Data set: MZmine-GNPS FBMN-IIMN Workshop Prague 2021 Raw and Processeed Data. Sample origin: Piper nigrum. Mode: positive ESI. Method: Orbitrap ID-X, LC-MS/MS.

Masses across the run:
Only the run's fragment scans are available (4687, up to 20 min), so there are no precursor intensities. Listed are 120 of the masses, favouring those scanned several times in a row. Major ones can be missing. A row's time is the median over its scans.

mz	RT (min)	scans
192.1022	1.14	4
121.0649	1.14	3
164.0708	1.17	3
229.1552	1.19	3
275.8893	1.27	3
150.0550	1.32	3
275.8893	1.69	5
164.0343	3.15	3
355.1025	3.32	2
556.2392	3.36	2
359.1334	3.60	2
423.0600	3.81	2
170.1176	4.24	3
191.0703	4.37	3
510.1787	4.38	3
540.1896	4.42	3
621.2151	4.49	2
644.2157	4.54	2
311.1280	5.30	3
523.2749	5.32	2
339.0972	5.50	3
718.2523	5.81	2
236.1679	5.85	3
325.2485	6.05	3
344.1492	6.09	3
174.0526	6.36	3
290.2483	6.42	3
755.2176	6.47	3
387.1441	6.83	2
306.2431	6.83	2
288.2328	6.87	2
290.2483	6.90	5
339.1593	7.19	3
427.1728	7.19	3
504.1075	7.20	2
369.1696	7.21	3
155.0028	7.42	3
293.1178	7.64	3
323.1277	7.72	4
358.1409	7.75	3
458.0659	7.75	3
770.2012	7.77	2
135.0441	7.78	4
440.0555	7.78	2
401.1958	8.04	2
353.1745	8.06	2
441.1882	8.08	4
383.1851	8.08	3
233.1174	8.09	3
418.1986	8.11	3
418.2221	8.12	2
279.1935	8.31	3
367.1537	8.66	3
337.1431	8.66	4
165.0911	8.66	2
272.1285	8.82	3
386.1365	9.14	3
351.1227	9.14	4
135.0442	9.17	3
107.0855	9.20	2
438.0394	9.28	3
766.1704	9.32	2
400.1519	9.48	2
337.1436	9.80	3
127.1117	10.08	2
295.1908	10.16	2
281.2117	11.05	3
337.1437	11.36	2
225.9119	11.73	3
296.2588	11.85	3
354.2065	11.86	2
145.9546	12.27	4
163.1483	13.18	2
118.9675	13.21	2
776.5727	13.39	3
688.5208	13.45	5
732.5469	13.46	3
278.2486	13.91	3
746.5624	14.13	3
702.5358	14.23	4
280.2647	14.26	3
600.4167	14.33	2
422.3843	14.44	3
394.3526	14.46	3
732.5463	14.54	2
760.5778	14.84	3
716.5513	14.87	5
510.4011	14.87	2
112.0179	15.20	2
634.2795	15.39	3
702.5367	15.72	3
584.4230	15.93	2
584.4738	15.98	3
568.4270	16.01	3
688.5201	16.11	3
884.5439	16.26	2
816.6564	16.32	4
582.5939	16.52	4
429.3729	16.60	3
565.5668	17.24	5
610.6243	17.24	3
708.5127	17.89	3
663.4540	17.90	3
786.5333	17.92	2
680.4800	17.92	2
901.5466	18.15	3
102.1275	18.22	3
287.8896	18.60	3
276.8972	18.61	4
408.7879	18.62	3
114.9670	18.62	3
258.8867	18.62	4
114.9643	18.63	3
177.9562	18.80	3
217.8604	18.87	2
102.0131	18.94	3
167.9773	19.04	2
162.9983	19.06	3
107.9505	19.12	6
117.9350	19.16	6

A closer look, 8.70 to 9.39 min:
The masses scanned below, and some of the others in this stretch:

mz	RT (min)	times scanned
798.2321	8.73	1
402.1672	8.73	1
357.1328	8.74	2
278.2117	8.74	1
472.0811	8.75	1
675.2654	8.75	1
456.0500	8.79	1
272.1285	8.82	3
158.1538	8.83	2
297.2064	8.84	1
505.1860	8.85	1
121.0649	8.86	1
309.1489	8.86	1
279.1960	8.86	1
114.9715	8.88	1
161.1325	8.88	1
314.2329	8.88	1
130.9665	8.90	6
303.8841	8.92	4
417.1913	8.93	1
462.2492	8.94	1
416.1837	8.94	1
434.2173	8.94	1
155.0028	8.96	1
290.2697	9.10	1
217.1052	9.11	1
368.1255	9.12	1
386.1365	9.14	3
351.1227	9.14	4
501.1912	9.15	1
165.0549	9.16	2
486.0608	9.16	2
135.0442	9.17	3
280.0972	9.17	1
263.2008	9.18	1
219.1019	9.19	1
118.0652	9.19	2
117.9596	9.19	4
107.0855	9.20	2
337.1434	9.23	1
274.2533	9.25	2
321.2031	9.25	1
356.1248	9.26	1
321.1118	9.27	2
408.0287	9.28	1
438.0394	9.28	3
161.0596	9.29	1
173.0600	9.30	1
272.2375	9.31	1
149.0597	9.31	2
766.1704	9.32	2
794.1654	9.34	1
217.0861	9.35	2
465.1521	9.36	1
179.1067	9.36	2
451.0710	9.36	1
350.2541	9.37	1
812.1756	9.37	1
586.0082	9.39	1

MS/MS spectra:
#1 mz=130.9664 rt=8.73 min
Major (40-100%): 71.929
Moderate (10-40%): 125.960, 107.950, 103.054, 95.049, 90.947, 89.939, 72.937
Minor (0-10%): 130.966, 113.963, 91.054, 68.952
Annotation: Likely inorganic or metal-containing ion. Estimated probability 0.80.

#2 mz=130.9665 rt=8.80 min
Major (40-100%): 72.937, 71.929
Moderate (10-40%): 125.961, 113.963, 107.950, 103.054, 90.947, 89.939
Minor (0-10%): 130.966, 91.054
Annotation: Likely inorganic or metal-containing ion. Estimated probability 0.80.

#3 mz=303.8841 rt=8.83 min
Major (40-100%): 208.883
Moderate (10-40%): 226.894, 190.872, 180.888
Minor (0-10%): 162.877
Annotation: Likely inorganic or metal-containing ion. Estimated probability 0.80.

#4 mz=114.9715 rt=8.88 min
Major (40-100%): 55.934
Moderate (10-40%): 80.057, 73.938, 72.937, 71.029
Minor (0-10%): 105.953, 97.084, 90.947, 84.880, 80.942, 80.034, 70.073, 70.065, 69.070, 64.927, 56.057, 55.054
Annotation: Probably not a sample metabolite as such: iron adduct ion, FeC2H5NO+. Estimated probability 0.97.

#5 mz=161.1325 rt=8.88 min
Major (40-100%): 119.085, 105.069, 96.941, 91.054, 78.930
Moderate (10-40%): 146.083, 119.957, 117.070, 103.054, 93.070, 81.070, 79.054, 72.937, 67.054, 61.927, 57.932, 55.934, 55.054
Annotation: Best ion formula, uncertain: C12H17+. Estimated probability 0.82.
Candidates for C12H18O [M+H-H2O]+, with the chance of each: 1-ethenyl-2-methyl-5-prop-1-en-2-ylcyclohex-2-en-1-ol, C=CC1(O)CC(C(=C)C)CC=C1C, p=9% | CC1(C)C2CC=C(C3(O)CC3)C1C2, p=9% | 3-(6,6-dimethyl-2-bicyclo[3.1.1]hept-2-enyl)prop-2-en-1-ol, CC1(C)C2CC=C(C=CCO)C1C2, p=3% | something else, p=79%
Peaks: 119.085 C9H11+ loss of C3H6 | 117.070 C9H9+ loss of C3H8 | 105.069 C8H9+ loss of C4H8 | 103.054 C8H7+ loss of C4H10 | 93.070 C7H9+ loss of C5H8 | 91.054 C7H7+ loss of C5H10 | 81.070 C6H9+ loss of C6H8 | 79.054 C6H7+ loss of C6H10 | 67.054 C5H7+ loss of C7H10 | 55.054 C4H7+

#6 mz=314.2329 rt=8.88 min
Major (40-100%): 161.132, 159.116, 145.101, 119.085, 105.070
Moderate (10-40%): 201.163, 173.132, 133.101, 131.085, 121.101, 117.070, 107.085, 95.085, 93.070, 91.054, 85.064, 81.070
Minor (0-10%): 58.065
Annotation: C17H32NO4+; most likely C17H28O4 as [M+NH4]+. No structure assigned. Estimated probability 0.98.
Peaks: 201.163 C15H21+ | 161.132 C12H17+ | 159.116 C12H15+ | 145.101 C11H13+ | 133.101 C10H13+ | 131.085 C10H11+ | 121.101 C9H13+ | 119.085 C9H11+ | 117.070 C9H9+ | 107.085 C8H11+ | 105.070 C8H9+ | 95.085 C7H11+ | 93.070 C7H9+ | 91.054 C7H7+ | 85.064 C5H9O+ | 81.070 C6H9+

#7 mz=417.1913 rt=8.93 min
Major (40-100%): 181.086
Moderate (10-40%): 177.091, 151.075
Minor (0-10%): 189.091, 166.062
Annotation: Tentatively COc1ccc(CC2COC(=O)C2Cc2cc(OC)c(OC)c(OC)c2)cc1OC (C23H28O7, [M+H]+). Estimated probability 0.54. Likely class: Furanoid lignans.
Candidates for C23H28O7 [M+H]+, with the chance of each: COc1ccc(CC2COC(=O)C2Cc2cc(OC)c(OC)c(OC)c2)cc1OC, p=54% | something else, p=46%
Peaks: 189.091 C12H13O2+ | 181.086 C10H13O3+ | 177.091 C11H13O2+ | 151.075 C9H11O2+

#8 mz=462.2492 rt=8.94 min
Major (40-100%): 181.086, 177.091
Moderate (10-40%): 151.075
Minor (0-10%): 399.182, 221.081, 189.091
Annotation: Best ion formula, uncertain: C25H36NO7+. Estimated probability 0.73.
Peaks: 189.091 C12H13O2+ | 181.086 C10H13O3+ | 177.091 C11H13O2+ | 151.075 C9H11O2+

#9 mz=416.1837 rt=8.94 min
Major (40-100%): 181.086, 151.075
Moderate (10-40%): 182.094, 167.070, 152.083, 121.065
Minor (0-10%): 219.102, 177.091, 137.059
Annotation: Candidate ion formulas, none certain: C19H31NO7P+, score 0.23. By mass alone: 167.070 C9H11O3+, 121.065 C8H9O+.

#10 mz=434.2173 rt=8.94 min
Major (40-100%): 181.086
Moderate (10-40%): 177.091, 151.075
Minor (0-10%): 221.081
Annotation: Appears at about the same time as scan 7, and the two masses fit one molecule, C23H28O7, as [M+H]+ there and [M+NH4]+ here. Tentatively COc1ccc(CC2COC(=O)C2Cc2cc(OC)c(OC)c(OC)c2)cc1OC (C23H28O7, [M+NH4]+). Estimated probability 0.61.
Candidates for C23H28O7 [M+NH4]+, with the chance of each: COc1ccc(CC2COC(=O)C2Cc2cc(OC)c(OC)c(OC)c2)cc1OC, p=61% | something else, p=39%
Peaks: 181.086 C10H13O3+ | 177.091 C11H13O2+ | 151.075 C9H11O2+

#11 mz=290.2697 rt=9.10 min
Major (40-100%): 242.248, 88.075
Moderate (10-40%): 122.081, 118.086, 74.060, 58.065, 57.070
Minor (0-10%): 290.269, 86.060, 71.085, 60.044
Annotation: The ion is C16H36NO3+. Estimated probability 0.99. Likely class: Organonitrogen compounds.
Peaks: 290.269 precursor | 242.248 C15H32NO+ loss of CH4O2 | 122.081 C4H12NO3+ | 118.086 C5H12NO2+ | 88.075 C4H10NO+ | 86.060 C4H8NO+ | 74.060 C3H8NO+ | 71.085 C5H11+ | 60.044 C2H6NO+ | 58.065 C3H8N+ | 57.070 C4H9+

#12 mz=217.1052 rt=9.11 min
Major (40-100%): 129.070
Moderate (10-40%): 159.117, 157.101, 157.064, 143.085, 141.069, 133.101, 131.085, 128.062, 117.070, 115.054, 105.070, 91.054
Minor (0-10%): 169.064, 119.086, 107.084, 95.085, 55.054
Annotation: Candidate ion formulas, none certain: C14H17S+, score 0.57. Assuming C14H17S+: assigned product ions: 159.117 C12H15+, 157.101 C12H13+, 143.085 C11H11+, 141.069 C11H9+, 133.101 C10H13+, 131.085 C10H11+, 129.070 C10H9+, 119.086 C9H11+, 117.070 C9H9+, 115.054 C9H7+, 107.084 C8H11+, 105.070 C8H9+, 95.085 C7H11+, 91.054 C7H7+, 55.054 C4H7+.

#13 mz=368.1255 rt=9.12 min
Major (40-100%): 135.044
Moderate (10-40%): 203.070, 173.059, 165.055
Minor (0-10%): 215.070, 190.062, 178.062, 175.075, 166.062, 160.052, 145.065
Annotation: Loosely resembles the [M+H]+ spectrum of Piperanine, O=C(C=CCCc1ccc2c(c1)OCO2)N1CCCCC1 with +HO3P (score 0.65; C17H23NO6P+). Candidate ion formulas, none certain: C17H23NO6P+, score 0.21.

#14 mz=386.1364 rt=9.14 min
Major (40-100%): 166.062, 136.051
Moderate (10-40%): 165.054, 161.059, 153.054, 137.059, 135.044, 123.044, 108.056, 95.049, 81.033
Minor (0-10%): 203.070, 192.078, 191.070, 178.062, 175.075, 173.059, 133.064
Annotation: Candidate ion formulas, none certain: C17H25NO7P+, score 0.12. By mass alone: 153.054 C8H9O3+, 123.044 C7H7O2+, 95.049 C6H7O+, 81.033 C5H5O+.

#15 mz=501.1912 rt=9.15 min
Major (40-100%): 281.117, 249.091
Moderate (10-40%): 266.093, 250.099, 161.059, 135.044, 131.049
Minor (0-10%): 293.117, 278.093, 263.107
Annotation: Best ion formula, uncertain: C30H29O7+. Estimated probability 0.87.
Peaks: 293.117 C19H17O3+ | 281.117 C18H17O3+ | 266.093 C17H14O3+• | 263.107 C18H15O2+ | 250.099 C17H14O2+• | 249.091 C17H13O2+ | 161.059 C10H9O2+ | 135.044 C8H7O2+ | 131.049 C9H7O+

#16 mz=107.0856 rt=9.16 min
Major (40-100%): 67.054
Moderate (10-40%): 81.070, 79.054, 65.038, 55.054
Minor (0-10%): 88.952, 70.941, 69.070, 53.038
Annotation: The ion is C8H11+. This scan alone may not settle the call. Estimated probability 0.98.
Peaks: 81.070 C6H9+ loss of C2H2 | 79.054 C6H7+ loss of C2H4 | 69.070 C5H9+ loss of C3H2 | 67.054 C5H7+ loss of C3H4 | 65.038 C5H5+ loss of C3H6 | 55.054 C4H7+ loss of C4H4 | 53.038 C4H5+ loss of C4H6

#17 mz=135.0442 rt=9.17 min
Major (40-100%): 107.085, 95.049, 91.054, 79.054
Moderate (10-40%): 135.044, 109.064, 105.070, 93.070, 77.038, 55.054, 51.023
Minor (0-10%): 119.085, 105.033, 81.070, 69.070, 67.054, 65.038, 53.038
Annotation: The ion is C8H7O2+. Estimated probability 1.00.
Candidates, with the chance of each: 2-(hydroxymethyl)benzoic acid, O=C(O)c1ccccc1CO as [M+H-H2O]+, p=6% | Phthalide, O=C1OCc2ccccc21 as [M+H]+, p=5% | something else, p=89%
Peaks: 135.044 precursor | 105.033 C7H5O+ loss of CH2O | 91.054 C7H7+ loss of CO2 | 79.054 C6H7+ loss of C2O2 | 77.038 C6H5+ loss of C2H2O2 | 65.038 C5H5+ loss of C3H2O2 | 53.038 C4H5+ loss of C4H2O2 | 51.023 C4H3+ loss of C4H4O2

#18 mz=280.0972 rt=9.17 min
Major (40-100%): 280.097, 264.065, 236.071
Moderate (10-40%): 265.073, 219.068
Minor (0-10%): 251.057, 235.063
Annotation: C17H14NO3+; most likely C17H13NO3 as [M+H]+. No structure assigned. Estimated probability 0.94.
Candidates for C17H13NO3 [M+H]+, with the chance of each: Aristolactam BII, COc1cc2c3c(cc4ccccc4c3c1OC)N=C2O, p=22% | COc1cc2ccnc3c2c(c1OC)-c1cc(O)ccc1-3, p=7% | COc1cc2ccnc3c2c(c1OC)-c1c(O)cccc1-3, p=4% | something else, p=67%
Peaks: 280.097 precursor | 265.073 C16H11NO3+• | 264.065 C16H10NO3+ loss of CH4 | 236.071 C15H10NO2+ loss of C2H4O | 219.068 C15H9NO+•

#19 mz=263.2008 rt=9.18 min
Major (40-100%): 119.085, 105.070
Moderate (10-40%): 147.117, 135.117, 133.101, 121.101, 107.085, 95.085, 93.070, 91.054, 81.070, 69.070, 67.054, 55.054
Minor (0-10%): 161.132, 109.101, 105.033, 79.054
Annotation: The ion is C17H27O2+. Estimated probability 1.00.
Peaks: 161.132 C12H17+ | 147.117 C11H15+ | 135.117 C10H15+ | 133.101 C10H13+ | 121.101 C9H13+ | 119.085 C9H11+ | 109.101 C8H13+ | 107.085 C8H11+ | 105.070 C8H9+ | 105.033 C7H5O+ | 95.085 C7H11+ | 93.070 C7H9+ | 91.054 C7H7+ | 81.070 C6H9+ | 79.054 C6H7+ | 69.070 C5H9+ | 67.054 C5H7+ | 55.054 C4H7+

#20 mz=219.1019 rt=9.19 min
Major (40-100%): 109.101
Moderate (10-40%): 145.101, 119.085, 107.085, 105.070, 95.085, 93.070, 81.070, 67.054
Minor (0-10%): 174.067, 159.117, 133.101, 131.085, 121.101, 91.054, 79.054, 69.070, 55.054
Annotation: C13H15O3+; most likely C13H14O3 as [M+H]+. No structure assigned. Estimated probability 0.81.
Peaks: 145.101 C11H13+ loss of C2H2O3 | 133.101 C10H13+ loss of C3H2O3 | 131.085 C10H11+ loss of C3H4O3 | 121.101 C9H13+ loss of C4H2O3 | 119.085 C9H11+ | 107.085 C8H11+ | 105.070 C8H9+ | 95.085 C7H11+ | 93.070 C7H9+ | 91.054 C7H7+ | 81.070 C6H9+ | 79.054 C6H7+ | 69.070 C5H9+ | 67.054 C5H7+ | 55.054 C4H7+

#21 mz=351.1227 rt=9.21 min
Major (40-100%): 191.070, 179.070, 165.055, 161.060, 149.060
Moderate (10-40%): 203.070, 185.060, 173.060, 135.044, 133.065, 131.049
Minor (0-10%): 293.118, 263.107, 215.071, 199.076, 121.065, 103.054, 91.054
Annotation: The ion is C21H19O5+. Estimated probability 0.98.
Peaks: 263.107 C18H15O2+ loss of C3H4O3 | 203.070 C12H11O3+ | 199.076 C13H11O2+ | 191.070 C11H11O3+ | 185.060 C12H9O2+ | 179.070 C10H11O3+ | 173.060 C11H9O2+ | 165.055 C9H9O3+ | 161.060 C10H9O2+ | 149.060 C9H9O2+ | 135.044 C8H7O2+ | 133.065 C9H9O+ | 131.049 C9H7O+ | 121.065 C8H9O+ | 103.054 C8H7+ | 91.054 C7H7+

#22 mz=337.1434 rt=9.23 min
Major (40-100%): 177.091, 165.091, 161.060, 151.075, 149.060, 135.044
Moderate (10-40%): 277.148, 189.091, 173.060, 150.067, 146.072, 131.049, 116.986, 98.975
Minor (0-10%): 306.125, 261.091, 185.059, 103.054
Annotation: The ion is C21H21O4+. Estimated probability 0.97.
Peaks: 261.091 C18H13O2+ loss of C3H8O2 | 189.091 C12H13O2+ | 185.059 C12H9O2+ | 177.091 C11H13O2+ | 173.060 C11H9O2+ | 165.091 C10H13O2+ | 161.060 C10H9O2+ | 151.075 C9H11O2+ | 150.067 C9H10O2+• | 149.060 C9H9O2+ | 146.072 C10H10O+• | 135.044 C8H7O2+ | 131.049 C9H7O+ | 103.054 C8H7+

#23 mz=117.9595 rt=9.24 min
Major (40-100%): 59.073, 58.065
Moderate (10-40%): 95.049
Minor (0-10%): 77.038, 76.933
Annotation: Not annotated.

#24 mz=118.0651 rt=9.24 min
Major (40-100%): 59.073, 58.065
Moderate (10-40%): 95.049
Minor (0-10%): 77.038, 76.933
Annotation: The ion is C8H8N+.

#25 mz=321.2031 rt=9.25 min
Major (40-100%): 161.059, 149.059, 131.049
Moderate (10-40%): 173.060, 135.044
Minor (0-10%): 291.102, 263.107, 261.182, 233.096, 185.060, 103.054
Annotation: By mass alone: 103.054 C8H7+.

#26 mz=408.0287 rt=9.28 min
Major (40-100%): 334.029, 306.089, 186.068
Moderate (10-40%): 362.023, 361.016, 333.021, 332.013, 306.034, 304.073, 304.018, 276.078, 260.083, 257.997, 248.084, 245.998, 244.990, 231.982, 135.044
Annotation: Probably not a sample metabolite as such: calcium adduct ion, CaC17H17O7Cl+. Estimated probability 0.67.

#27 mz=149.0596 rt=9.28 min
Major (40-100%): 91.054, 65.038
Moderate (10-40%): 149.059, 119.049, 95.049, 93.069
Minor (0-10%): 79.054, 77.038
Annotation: The ion is C9H9O2+. Estimated probability 1.00.
Peaks: 149.059 precursor | 119.049 C8H7O+ loss of CH2O | 95.049 C6H7O+ loss of C3H2O | 93.069 C7H9+ loss of C2O2 | 91.054 C7H7+ loss of C2H2O2 | 79.054 C6H7+ loss of C3H2O2 | 77.038 C6H5+ loss of C3H4O2 | 65.038 C5H5+ loss of C4H4O2

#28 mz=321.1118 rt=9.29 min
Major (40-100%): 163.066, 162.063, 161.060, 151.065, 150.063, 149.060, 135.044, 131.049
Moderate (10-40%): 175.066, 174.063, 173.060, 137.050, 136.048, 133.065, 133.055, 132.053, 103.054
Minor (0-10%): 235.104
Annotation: The ion is C20H17O4+. This scan alone may not settle the call. Some main peaks are unassigned, so the spectrum may be mixed.

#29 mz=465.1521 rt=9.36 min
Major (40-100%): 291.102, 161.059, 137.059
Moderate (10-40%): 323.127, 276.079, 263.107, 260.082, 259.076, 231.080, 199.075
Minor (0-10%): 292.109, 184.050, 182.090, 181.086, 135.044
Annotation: Tentatively Dimeric coniferyl acetate, COc1cc(C2Oc3c(OC)cc(C=CCOC(C)=O)cc3C2COC(C)=O)ccc1O (C24H26O8, [M+Na]+). Estimated probability 0.64.
Candidates for C24H26O8 [M+Na]+, with the chance of each: Dimeric coniferyl acetate, COc1cc(C2Oc3c(OC)cc(C=CCOC(C)=O)cc3C2COC(C)=O)ccc1O, p=64% | something else, p=36%
Peaks: 323.127 C20H19O4+ | 291.102 C19H15O3+ | 263.107 C18H15O2+ | 260.082 C18H12O2+• | 231.080 C17H11O+ | 199.075 C13H11O2+ | 181.086 C10H13O3+ | 161.059 C10H9O2+ | 137.059 C8H9O2+ | 135.044 C8H7O2+

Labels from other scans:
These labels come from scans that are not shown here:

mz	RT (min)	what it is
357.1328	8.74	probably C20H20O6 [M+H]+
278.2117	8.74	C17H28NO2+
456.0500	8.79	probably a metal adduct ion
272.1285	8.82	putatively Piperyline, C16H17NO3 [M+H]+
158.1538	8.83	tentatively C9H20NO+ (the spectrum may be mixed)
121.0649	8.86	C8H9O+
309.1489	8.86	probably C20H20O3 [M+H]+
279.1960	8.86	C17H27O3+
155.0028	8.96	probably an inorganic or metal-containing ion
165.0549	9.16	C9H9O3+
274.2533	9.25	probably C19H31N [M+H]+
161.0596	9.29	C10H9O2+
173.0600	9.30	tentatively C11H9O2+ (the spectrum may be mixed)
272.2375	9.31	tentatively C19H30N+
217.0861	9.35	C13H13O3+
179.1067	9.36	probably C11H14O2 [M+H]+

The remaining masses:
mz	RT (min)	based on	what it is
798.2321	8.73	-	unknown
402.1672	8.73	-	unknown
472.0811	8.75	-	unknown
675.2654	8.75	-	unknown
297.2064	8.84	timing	probably [M+H]+ of the molecule that gives 314.2329 (C17H28O4)
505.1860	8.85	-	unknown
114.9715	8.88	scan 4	probably an iron adduct ion
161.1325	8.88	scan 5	tentatively C12H17+
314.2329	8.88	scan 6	probably C17H28O4 [M+NH4]+
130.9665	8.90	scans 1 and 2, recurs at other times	probably an inorganic or metal-containing ion (perhaps background, or a peak's tail)
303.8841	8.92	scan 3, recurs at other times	probably an inorganic or metal-containing ion (perhaps background, or a peak's tail)
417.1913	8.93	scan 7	tentatively COc1ccc(CC2COC(=O)C2Cc2cc(OC)c(OC)c(OC)c2)cc1OC, C23H28O7 [M+H]+
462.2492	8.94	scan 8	tentatively C25H36NO7+
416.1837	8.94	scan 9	unknown
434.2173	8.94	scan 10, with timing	probably [M+NH4]+ of the molecule that gives 417.1913 (C23H28O7)
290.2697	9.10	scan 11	C16H36NO3+
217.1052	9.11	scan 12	unknown
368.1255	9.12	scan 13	unknown
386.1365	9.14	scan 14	unknown
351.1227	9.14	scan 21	C21H19O5+
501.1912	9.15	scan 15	tentatively C30H29O7+
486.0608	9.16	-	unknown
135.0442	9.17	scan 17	C8H7O2+
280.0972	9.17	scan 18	probably C17H13NO3 [M+H]+
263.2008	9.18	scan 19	C17H27O2+
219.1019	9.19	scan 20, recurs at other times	probably C13H14O3 [M+H]+ (perhaps background, or a peak's tail)
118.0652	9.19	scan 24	probably C8H8N+
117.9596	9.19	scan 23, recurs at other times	unknown (perhaps background, or a peak's tail)
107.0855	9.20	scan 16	probably C8H11+
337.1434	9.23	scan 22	C21H21O4+
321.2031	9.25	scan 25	unknown
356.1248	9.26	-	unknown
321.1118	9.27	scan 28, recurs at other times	probably C20H17O4+ (the spectrum may be mixed) (perhaps background, or a peak's tail)
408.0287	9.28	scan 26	probably a calcium adduct ion
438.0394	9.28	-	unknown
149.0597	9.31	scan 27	C9H9O2+
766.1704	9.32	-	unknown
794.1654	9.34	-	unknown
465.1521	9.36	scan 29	tentatively Dimeric coniferyl acetate, C24H26O8 [M+Na]+
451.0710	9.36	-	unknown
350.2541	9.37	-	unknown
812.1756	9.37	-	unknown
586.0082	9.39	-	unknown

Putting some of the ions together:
- At 8.88 min, 2 masses probably come from one molecule, C17H28O4: 314.2329 [M+NH4]+ and 297.2064 [M+H]+.
- At 8.93 min, 2 masses probably come from one molecule, tentatively COc1ccc(CC2COC(=O)C2Cc2cc(OC)c(OC)c(OC)c2)cc1OC (C23H28O7): 417.1913 [M+H]+ and 434.2173 [M+NH4]+.